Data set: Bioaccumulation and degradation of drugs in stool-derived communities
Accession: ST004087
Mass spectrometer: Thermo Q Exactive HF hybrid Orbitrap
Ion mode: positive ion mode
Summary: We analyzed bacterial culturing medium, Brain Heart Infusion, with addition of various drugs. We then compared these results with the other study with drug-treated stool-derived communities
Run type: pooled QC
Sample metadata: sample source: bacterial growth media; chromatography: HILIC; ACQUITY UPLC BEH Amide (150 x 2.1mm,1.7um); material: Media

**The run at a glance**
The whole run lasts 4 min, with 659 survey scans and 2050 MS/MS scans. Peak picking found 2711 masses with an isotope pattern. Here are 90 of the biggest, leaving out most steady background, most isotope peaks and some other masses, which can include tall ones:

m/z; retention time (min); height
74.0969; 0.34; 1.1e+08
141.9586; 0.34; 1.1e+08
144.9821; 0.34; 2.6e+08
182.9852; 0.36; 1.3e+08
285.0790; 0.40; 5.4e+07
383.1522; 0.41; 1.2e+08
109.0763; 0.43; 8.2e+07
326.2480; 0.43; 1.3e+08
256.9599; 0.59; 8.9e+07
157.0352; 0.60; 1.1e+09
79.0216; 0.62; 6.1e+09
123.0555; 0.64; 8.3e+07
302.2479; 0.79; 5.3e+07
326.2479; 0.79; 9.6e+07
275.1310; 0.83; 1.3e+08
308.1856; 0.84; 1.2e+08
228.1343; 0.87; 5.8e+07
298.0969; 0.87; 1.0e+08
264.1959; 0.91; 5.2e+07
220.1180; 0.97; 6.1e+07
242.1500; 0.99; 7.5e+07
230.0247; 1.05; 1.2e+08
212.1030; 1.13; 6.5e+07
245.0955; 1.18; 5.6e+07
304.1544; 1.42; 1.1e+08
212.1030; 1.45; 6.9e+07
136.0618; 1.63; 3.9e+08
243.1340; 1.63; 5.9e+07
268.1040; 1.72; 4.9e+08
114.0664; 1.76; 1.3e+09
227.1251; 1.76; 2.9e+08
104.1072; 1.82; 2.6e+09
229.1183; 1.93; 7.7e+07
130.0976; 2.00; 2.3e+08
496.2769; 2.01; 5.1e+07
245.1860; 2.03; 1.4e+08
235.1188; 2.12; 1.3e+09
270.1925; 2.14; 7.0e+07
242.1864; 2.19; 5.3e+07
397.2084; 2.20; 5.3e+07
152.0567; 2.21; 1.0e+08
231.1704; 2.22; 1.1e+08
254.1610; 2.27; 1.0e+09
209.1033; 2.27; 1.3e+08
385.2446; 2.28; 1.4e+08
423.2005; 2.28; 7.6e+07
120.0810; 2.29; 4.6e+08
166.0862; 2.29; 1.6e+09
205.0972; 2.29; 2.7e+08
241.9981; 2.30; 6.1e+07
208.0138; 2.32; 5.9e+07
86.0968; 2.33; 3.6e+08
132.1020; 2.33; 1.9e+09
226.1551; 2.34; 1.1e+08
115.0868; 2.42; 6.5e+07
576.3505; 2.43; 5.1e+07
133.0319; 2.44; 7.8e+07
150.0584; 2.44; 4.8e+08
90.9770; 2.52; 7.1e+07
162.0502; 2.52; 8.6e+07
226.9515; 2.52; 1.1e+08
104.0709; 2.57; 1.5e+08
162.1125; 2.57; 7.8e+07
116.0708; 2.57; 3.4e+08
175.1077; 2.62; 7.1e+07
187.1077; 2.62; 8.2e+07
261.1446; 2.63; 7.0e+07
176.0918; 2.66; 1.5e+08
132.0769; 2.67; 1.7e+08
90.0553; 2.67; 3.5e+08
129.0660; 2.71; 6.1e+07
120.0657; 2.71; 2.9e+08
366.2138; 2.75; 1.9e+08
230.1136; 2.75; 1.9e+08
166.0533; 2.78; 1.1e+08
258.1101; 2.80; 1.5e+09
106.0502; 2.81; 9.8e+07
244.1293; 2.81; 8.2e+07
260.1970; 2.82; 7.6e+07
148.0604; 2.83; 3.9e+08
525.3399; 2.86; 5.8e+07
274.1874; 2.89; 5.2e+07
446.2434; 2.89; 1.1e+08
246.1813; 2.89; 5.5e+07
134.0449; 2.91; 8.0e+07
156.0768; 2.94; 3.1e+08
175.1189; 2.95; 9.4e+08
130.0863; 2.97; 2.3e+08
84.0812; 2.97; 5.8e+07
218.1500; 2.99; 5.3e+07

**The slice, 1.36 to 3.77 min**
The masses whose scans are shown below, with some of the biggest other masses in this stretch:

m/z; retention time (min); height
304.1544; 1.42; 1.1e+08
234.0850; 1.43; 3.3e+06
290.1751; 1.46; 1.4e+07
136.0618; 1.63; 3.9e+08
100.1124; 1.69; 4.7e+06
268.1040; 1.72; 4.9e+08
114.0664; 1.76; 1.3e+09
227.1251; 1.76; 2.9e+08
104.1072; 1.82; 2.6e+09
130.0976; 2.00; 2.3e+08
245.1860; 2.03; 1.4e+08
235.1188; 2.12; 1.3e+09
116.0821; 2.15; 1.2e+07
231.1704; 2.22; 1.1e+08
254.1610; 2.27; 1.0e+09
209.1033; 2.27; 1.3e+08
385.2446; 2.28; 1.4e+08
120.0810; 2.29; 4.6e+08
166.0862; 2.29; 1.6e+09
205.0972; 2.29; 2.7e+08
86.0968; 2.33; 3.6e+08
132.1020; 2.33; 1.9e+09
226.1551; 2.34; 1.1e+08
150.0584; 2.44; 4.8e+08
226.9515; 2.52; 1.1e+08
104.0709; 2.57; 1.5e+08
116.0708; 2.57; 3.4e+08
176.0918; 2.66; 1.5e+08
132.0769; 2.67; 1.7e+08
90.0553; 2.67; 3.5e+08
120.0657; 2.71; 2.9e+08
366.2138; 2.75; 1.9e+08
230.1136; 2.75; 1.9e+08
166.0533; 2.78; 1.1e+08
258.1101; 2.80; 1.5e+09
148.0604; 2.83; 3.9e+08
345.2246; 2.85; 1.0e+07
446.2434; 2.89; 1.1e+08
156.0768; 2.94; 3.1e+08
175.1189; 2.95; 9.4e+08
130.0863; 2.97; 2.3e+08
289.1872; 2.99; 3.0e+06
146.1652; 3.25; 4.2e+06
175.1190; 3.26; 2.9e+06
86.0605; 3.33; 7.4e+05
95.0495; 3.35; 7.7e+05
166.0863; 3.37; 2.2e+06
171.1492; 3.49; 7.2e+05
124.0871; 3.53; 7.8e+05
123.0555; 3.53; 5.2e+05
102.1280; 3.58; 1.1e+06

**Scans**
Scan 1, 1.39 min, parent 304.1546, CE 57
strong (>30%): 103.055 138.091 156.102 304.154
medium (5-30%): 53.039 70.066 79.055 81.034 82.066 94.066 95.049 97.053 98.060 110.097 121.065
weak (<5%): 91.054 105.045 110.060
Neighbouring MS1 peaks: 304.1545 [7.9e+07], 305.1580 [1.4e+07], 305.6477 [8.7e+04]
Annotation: Likely formula C17H21NO4 ([M+H]+, ion C17H22NO4+). (p = 1.00).
Possible structures for C17H21NO4 [M+H]+ (probability): CN1C2CC(OC(=O)C(O)Cc3ccccc3)CC1C1OC12, p=5%; CN1CCC(OC(=O)C(CO)c2ccccc2)CC1C1=CO1, p=4%; CN1C2CC3CC1C(O3)C2OC(=O)C(CO)c1ccccc1 (in silico), p=4%; not listed, p=87%
Annotated peaks: 53.039 = C4H5+; 70.066 = C4H8N+; 79.055 = C6H7+; 81.034 = C5H5O+; 82.066 = C5H8N+; 91.054 = C7H7+; 94.066 = C6H8N+; 95.049 = C6H7O+; 98.060 = C5H8NO+; 103.055 = C8H7+; 110.060 = C6H8NO+ loss of C11H14O3; 110.097 = C7H12N+ loss of C10H10O4; 121.065 = C8H9O+ loss of C9H13NO3; 138.091 = C8H12NO+ loss of C9H10O3; 156.102 = C8H14NO2+ loss of C9H8O2; 304.154 = precursor

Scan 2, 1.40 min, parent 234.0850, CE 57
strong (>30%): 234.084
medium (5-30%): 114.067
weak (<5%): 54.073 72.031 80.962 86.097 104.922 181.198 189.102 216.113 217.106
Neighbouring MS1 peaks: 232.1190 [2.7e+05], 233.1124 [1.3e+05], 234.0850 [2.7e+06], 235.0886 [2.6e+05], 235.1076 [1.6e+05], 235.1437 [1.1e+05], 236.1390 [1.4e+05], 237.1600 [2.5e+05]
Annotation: Likely formula C9H13N3O3 ([M+Na]+, ion C9H13N3NaO3+). (p = 0.91). Likely class: Carboxylic acids and derivatives. This ion alone may not settle the call.
Annotated peaks: 86.097 = C5H12N+ loss of C4HN2NaO3; 114.067 = C4H8N3O+ loss of C5H5NaO2; 234.084 = precursor

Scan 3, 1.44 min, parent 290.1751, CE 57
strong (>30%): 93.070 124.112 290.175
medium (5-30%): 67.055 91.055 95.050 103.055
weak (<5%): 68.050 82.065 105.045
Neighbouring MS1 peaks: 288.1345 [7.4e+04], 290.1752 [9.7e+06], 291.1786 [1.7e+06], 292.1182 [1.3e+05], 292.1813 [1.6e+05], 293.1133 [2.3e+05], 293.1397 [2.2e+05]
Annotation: Ion formula C17H24NO3+; adduct and structure open. (p = 1.00). Likely class: Tropane alkaloids.
Annotated peaks: 67.055 = C5H7+; 68.050 = C4H6N+; 82.065 = C5H8N+; 91.055 = C7H7+ loss of C10H17NO3; 93.070 = C7H9+ loss of C10H15NO3; 95.050 = C6H7O+ loss of C11H17NO2; 103.055 = C8H7+ loss of C9H17NO3; 124.112 = C8H14N+ loss of C9H10O3; 290.175 = precursor

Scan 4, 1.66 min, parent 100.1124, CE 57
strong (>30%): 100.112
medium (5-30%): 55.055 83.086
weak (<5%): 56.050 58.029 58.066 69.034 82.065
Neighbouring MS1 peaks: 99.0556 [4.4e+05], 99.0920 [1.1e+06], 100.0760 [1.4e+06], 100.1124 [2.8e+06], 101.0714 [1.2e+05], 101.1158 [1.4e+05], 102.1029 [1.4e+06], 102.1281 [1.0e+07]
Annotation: Ion formula C6H14N+; adduct and structure open. Possibly formed in the source. (p = 1.00).
Annotated peaks: 55.055 = C4H7+ loss of C2H7N; 56.050 = C3H6N+ loss of C3H8; 58.066 = C3H8N+ loss of C3H6; 83.086 = C6H11+ loss of NH3; 100.112 = precursor

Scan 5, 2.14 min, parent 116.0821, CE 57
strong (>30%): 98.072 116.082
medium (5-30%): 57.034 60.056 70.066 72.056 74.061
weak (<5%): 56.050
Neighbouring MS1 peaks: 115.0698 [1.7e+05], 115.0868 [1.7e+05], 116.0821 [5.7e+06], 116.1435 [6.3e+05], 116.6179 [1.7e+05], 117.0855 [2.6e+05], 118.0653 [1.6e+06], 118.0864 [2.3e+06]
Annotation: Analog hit: 3-Guanidinopropionic acid | N=C(N)NCCC(=O)O | [M+H]+ | delta -15.9949 | -O. (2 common, 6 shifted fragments) So [M+H]+ of C4H9N3O. The scaffold is a hypothesis.
Annotated peaks: 56.050 = C3H6N+ loss of CH4N2O; 57.034 = C3H5O+ loss of CH5N3; 74.061 = C3H8NO+ loss of CH2N2; 98.072 = C4H8N3+ loss of H2O; 116.082 = precursor

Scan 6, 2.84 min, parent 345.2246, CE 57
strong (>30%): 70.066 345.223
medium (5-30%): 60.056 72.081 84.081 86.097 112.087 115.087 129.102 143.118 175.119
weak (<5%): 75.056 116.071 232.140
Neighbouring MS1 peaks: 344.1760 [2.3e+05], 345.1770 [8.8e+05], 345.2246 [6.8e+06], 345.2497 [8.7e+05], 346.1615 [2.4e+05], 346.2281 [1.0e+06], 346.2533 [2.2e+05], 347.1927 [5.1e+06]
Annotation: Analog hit: 2-(2-amino-5-carbamimidamidopentanamido)-3-methylpentanoic acid | CCC(C)C(NC(=O)C(N)CCCN=C(N)N)C(=O)O | [M+H]+ | delta +57.0215 | +C2H3NO. (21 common, 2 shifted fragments) Likely C14H28N6O4, observed as [M+H]+. The link is tentative.
Annotated peaks: 70.066 = C4H8N+; 72.081 = C4H10N+; 84.081 = C5H10N+; 86.097 = C5H12N+; 112.087 = C5H10N3+; 115.087 = C5H11N2O+; 116.071 = C5H10NO2+; 129.102 = C6H13N2O+; 143.118 = C7H15N2O+; 175.119 = C6H15N4O2+ loss of C8H14N2O2; 232.140 = C8H18N5O3+ loss of C6H11NO; 345.223 = precursor

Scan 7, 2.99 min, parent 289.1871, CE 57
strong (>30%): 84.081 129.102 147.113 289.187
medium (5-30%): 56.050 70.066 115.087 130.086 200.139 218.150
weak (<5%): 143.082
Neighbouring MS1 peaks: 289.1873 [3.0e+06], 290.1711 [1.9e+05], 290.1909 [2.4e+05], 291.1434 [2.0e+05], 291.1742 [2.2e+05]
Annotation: Likely formula C12H24N4O4 ([M+H]+, ion C12H25N4O4+). (p = 0.98).
Possible structures for C12H24N4O4 [M+H]+ (probability): alanylalanyllysine, CC(N)C(=O)NC(C)C(=O)NC(CCCCN)C(=O)O, p=42%; not listed, p=58%
Annotated peaks: 56.050 = C3H6N+; 70.066 = C4H8N+; 84.081 = C5H10N+; 115.087 = C5H11N2O+ loss of C7H14N2O3; 129.102 = C6H13N2O+ loss of C6H12N2O3; 130.086 = C6H12NO2+ loss of C6H13N3O2; 143.082 = C6H11N2O2+ loss of C6H14N2O2; 147.113 = C6H15N2O2+ loss of C6H10N2O2; 200.139 = C9H18N3O2+ loss of C3H7NO2; 218.150 = C9H20N3O3+ loss of C3H5NO; 289.187 = precursor

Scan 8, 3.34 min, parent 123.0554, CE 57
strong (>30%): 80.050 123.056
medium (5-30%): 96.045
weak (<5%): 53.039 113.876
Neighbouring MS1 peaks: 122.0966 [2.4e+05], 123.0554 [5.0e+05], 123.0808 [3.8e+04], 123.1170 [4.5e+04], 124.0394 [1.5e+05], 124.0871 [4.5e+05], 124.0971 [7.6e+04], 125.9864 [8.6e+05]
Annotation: Likely formula C6H6N2O ([M+H]+, ion C6H7N2O+). (p = 0.91).
Possible structures for C6H6N2O [M+H]+ (probability): Nicotinamide, NC(=O)c1cccnc1, p=44%; Isonicotinamide, NC(=O)c1ccncc1, p=17%; not listed, p=39%
Annotated peaks: 53.039 = C4H5+ loss of C2H2N2O; 80.050 = C5H6N+ loss of HNCO; 96.045 = C5H6NO+ loss of HCN; 123.056 = precursor

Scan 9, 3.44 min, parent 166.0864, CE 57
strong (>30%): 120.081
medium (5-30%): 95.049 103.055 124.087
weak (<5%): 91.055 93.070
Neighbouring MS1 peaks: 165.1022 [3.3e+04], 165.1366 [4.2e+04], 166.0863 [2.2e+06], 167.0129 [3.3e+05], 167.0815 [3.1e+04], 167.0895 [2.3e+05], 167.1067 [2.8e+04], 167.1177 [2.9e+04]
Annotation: C9H11NO2, seen as [M+H]+. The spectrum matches Phenylalanine, NC(Cc1ccccc1)C(=O)O (MSI level 2). No standard was run, so an isomer is possible.
Annotated peaks: 91.055 = C7H7+ benzyl/tropylium; 93.070 = C7H9+ from *Cc1ccccc1; 95.049 = C6H7O+ loss of C3H5NO; 103.055 = C8H7+ loss of CH5NO2; 120.081 = C8H10N+ phenylalanine immonium

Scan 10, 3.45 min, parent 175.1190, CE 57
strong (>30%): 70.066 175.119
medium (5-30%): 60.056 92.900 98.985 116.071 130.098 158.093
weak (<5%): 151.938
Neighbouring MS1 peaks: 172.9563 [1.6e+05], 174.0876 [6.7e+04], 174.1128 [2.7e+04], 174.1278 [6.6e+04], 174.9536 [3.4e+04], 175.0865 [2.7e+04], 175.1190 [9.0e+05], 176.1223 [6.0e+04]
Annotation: Neutral formula C6H14N4O2 ([M+H]+); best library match Arginine, SMILES N=C(N)NCCCC(N)C(=O)O.
Annotated peaks: 70.066 = C4H8N+ loss of C2H7N3O2; 116.071 = C5H10NO2+ from *CCCC(N)C(=O)O; 130.098 = C5H12N3O+ loss of CH3NO; 158.093 = C6H12N3O2+ loss of NH3; 175.119 = precursor

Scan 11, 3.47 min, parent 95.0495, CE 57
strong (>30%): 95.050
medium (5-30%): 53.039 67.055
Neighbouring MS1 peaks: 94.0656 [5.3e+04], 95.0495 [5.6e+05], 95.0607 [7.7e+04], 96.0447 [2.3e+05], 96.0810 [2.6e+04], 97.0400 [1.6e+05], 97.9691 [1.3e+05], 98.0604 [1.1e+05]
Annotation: Ion formula C6H7O+; adduct and structure open. Possibly formed in the source. (p = 1.00).
Annotated peaks: 53.039 = C4H5+ loss of C2H2O; 67.055 = C5H7+ loss of CO; 95.050 = precursor

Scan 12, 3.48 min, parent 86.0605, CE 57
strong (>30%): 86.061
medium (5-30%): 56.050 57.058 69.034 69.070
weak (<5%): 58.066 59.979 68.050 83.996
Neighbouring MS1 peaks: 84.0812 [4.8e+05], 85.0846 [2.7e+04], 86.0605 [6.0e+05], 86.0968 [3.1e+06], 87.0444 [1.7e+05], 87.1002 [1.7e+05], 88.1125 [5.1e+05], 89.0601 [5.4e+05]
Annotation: Likely formula C4H7NO ([M+H]+, ion C4H8NO+). (p = 0.94).
Possible structures (probability): 2-Pyrrolidinone, OC1=NCCC1 as [M+H]+, p=12%; gamma-Aminobutyric acid, NCCCC(=O)O as [M+H-H2O]+, p=4%; not listed, p=84%
Annotated peaks: 56.050 = C3H6N+ loss of CH2O; 58.066 = C3H8N+ loss of CO; 68.050 = C4H6N+ loss of H2O; 69.034 = C4H5O+ loss of NH3; 86.061 = precursor

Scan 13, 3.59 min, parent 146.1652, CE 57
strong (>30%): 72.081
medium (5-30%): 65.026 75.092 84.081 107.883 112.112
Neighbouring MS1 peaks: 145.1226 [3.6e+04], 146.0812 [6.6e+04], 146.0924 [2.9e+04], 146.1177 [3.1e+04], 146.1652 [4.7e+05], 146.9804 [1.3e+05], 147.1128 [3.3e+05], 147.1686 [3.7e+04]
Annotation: spermidine, NCCCCNCCCN; C7H19N3, [M+H]+. No standard was run. (p = 0.93).
Possible structures for C7H19N3 [M+H]+ (probability): spermidine, NCCCCNCCCN, p=93%; not listed, p=7%
Annotated peaks: 72.081 = C4H10N+ from *CCCCN; 75.092 = C3H11N2+ loss of C4H9N

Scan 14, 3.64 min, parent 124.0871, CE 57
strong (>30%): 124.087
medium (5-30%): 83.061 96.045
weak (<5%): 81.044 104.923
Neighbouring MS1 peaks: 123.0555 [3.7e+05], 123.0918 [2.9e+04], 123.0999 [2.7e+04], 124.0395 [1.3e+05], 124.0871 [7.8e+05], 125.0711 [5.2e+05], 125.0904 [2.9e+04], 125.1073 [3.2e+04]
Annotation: Ion formula C6H10N3+; adduct and structure open. (p = 0.92).
Annotated peaks: 83.061 = C4H7N2+ loss of C2H3N; 124.087 = precursor

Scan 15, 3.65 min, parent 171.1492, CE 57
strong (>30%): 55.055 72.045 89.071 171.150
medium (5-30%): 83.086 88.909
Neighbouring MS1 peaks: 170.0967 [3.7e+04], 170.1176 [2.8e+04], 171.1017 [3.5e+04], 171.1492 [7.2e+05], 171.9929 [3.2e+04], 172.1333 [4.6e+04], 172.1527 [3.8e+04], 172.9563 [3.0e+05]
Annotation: Likely formula C9H18N2O ([M+H]+, ion C9H19N2O+). (p = 0.98).
Possible structures for C9H18N2O [M+H]+ (probability): 3-Cyclohexyl-1,1-dimethylurea, CN(C)C(=O)NC1CCCCC1, p=44%; not listed, p=56%
Annotated peaks: 55.055 = C4H7+ loss of C5H12N2O; 72.045 = C3H6NO+ loss of C6H13N; 83.086 = C6H11+ loss of C3H8N2O; 89.071 = C3H9N2O+ loss of C6H10; 171.150 = precursor

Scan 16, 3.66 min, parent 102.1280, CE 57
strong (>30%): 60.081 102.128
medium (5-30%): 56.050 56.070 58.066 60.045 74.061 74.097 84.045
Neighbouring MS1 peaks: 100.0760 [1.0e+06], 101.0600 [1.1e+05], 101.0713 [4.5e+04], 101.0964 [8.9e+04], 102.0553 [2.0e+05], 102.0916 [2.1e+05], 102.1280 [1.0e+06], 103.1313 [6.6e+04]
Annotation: Ion formula C6H16N+; adduct and structure open. (p = 0.99).
Annotated peaks: 58.066 = C3H8N+ loss of C3H8; 60.081 = C3H10N+ loss of C3H6; 74.097 = C4H12N+ loss of C2H4; 102.128 = precursor

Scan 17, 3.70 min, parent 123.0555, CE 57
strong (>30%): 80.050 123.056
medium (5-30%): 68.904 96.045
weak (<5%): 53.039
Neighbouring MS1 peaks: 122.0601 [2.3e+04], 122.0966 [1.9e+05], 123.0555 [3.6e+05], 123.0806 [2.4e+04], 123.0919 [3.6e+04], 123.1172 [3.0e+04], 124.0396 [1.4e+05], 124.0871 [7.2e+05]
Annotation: Likely formula C6H6N2O ([M+H]+, ion C6H7N2O+). (p = 0.91).
Possible structures for C6H6N2O [M+H]+ (probability): Nicotinamide, NC(=O)c1cccnc1, p=44%; Isonicotinamide, NC(=O)c1ccncc1, p=19%; not listed, p=37%
Annotated peaks: 53.039 = C4H5+ loss of C2H2N2O; 80.050 = C5H6N+ loss of HNCO; 96.045 = C5H6NO+ loss of HCN; 123.056 = precursor

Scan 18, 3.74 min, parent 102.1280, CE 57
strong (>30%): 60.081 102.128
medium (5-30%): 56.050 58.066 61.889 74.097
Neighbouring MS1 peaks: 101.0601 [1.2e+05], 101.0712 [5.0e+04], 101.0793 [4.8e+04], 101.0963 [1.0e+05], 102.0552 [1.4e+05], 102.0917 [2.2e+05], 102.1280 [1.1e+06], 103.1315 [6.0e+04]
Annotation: Ion formula C6H16N+; adduct and structure open. (p = 0.92). Likely class: Organonitrogen compounds.
Annotated peaks: 58.066 = C3H8N+ loss of C3H8; 60.081 = C3H10N+ loss of C3H6; 74.097 = C4H12N+ loss of C2H4; 102.128 = precursor

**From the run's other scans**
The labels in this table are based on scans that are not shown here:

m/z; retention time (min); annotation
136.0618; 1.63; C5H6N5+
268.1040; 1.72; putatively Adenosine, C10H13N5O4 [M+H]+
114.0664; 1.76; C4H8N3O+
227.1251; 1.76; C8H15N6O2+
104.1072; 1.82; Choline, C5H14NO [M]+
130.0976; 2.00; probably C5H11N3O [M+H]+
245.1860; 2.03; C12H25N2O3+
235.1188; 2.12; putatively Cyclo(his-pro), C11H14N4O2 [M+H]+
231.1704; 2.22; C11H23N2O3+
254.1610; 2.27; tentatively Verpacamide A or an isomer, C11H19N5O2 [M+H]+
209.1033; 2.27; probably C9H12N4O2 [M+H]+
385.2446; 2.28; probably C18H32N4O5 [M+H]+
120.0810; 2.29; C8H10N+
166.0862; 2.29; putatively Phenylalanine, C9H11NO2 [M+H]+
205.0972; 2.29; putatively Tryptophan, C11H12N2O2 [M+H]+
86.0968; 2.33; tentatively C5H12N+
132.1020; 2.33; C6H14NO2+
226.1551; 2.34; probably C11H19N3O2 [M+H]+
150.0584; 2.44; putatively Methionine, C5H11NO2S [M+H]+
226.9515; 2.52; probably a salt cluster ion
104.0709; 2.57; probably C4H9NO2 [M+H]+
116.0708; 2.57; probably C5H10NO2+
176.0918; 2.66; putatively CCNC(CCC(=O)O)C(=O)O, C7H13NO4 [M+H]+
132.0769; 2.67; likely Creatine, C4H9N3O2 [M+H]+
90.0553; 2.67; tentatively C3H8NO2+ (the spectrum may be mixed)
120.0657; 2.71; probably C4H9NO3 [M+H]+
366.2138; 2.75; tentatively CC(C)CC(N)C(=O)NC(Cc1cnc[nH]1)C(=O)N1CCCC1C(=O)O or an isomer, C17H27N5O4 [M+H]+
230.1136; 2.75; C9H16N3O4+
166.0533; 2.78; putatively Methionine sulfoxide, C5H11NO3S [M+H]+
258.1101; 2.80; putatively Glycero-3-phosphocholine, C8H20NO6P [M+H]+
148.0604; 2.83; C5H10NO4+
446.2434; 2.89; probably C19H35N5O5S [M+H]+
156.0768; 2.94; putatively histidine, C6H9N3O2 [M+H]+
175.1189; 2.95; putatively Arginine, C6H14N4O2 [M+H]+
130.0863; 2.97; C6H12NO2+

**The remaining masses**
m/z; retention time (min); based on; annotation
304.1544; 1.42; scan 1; probably C17H21NO4 [M+H]+
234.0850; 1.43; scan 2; probably C9H13N3O3 [M+Na]+
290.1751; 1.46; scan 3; C17H24NO3+
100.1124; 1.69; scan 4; C6H14N+
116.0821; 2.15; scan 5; probably C4H9N3O [M+H]+
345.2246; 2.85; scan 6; probably C14H28N6O4 [M+H]+
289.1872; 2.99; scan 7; probably C12H24N4O4 [M+H]+
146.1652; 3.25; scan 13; spermidine, C7H19N3 [M+H]+
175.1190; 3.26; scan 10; putatively Arginine, C6H14N4O2 [M+H]+
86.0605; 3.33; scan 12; probably C4H7NO [M+H]+
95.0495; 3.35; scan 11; C6H7O+
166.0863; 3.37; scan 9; putatively Phenylalanine, C9H11NO2 [M+H]+
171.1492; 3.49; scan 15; probably C9H18N2O [M+H]+
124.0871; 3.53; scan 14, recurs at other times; C6H10N3+ (perhaps background, or a peak's tail)
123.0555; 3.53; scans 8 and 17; probably C6H6N2O [M+H]+
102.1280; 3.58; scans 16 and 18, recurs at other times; C6H16N+ (perhaps background, or a peak's tail)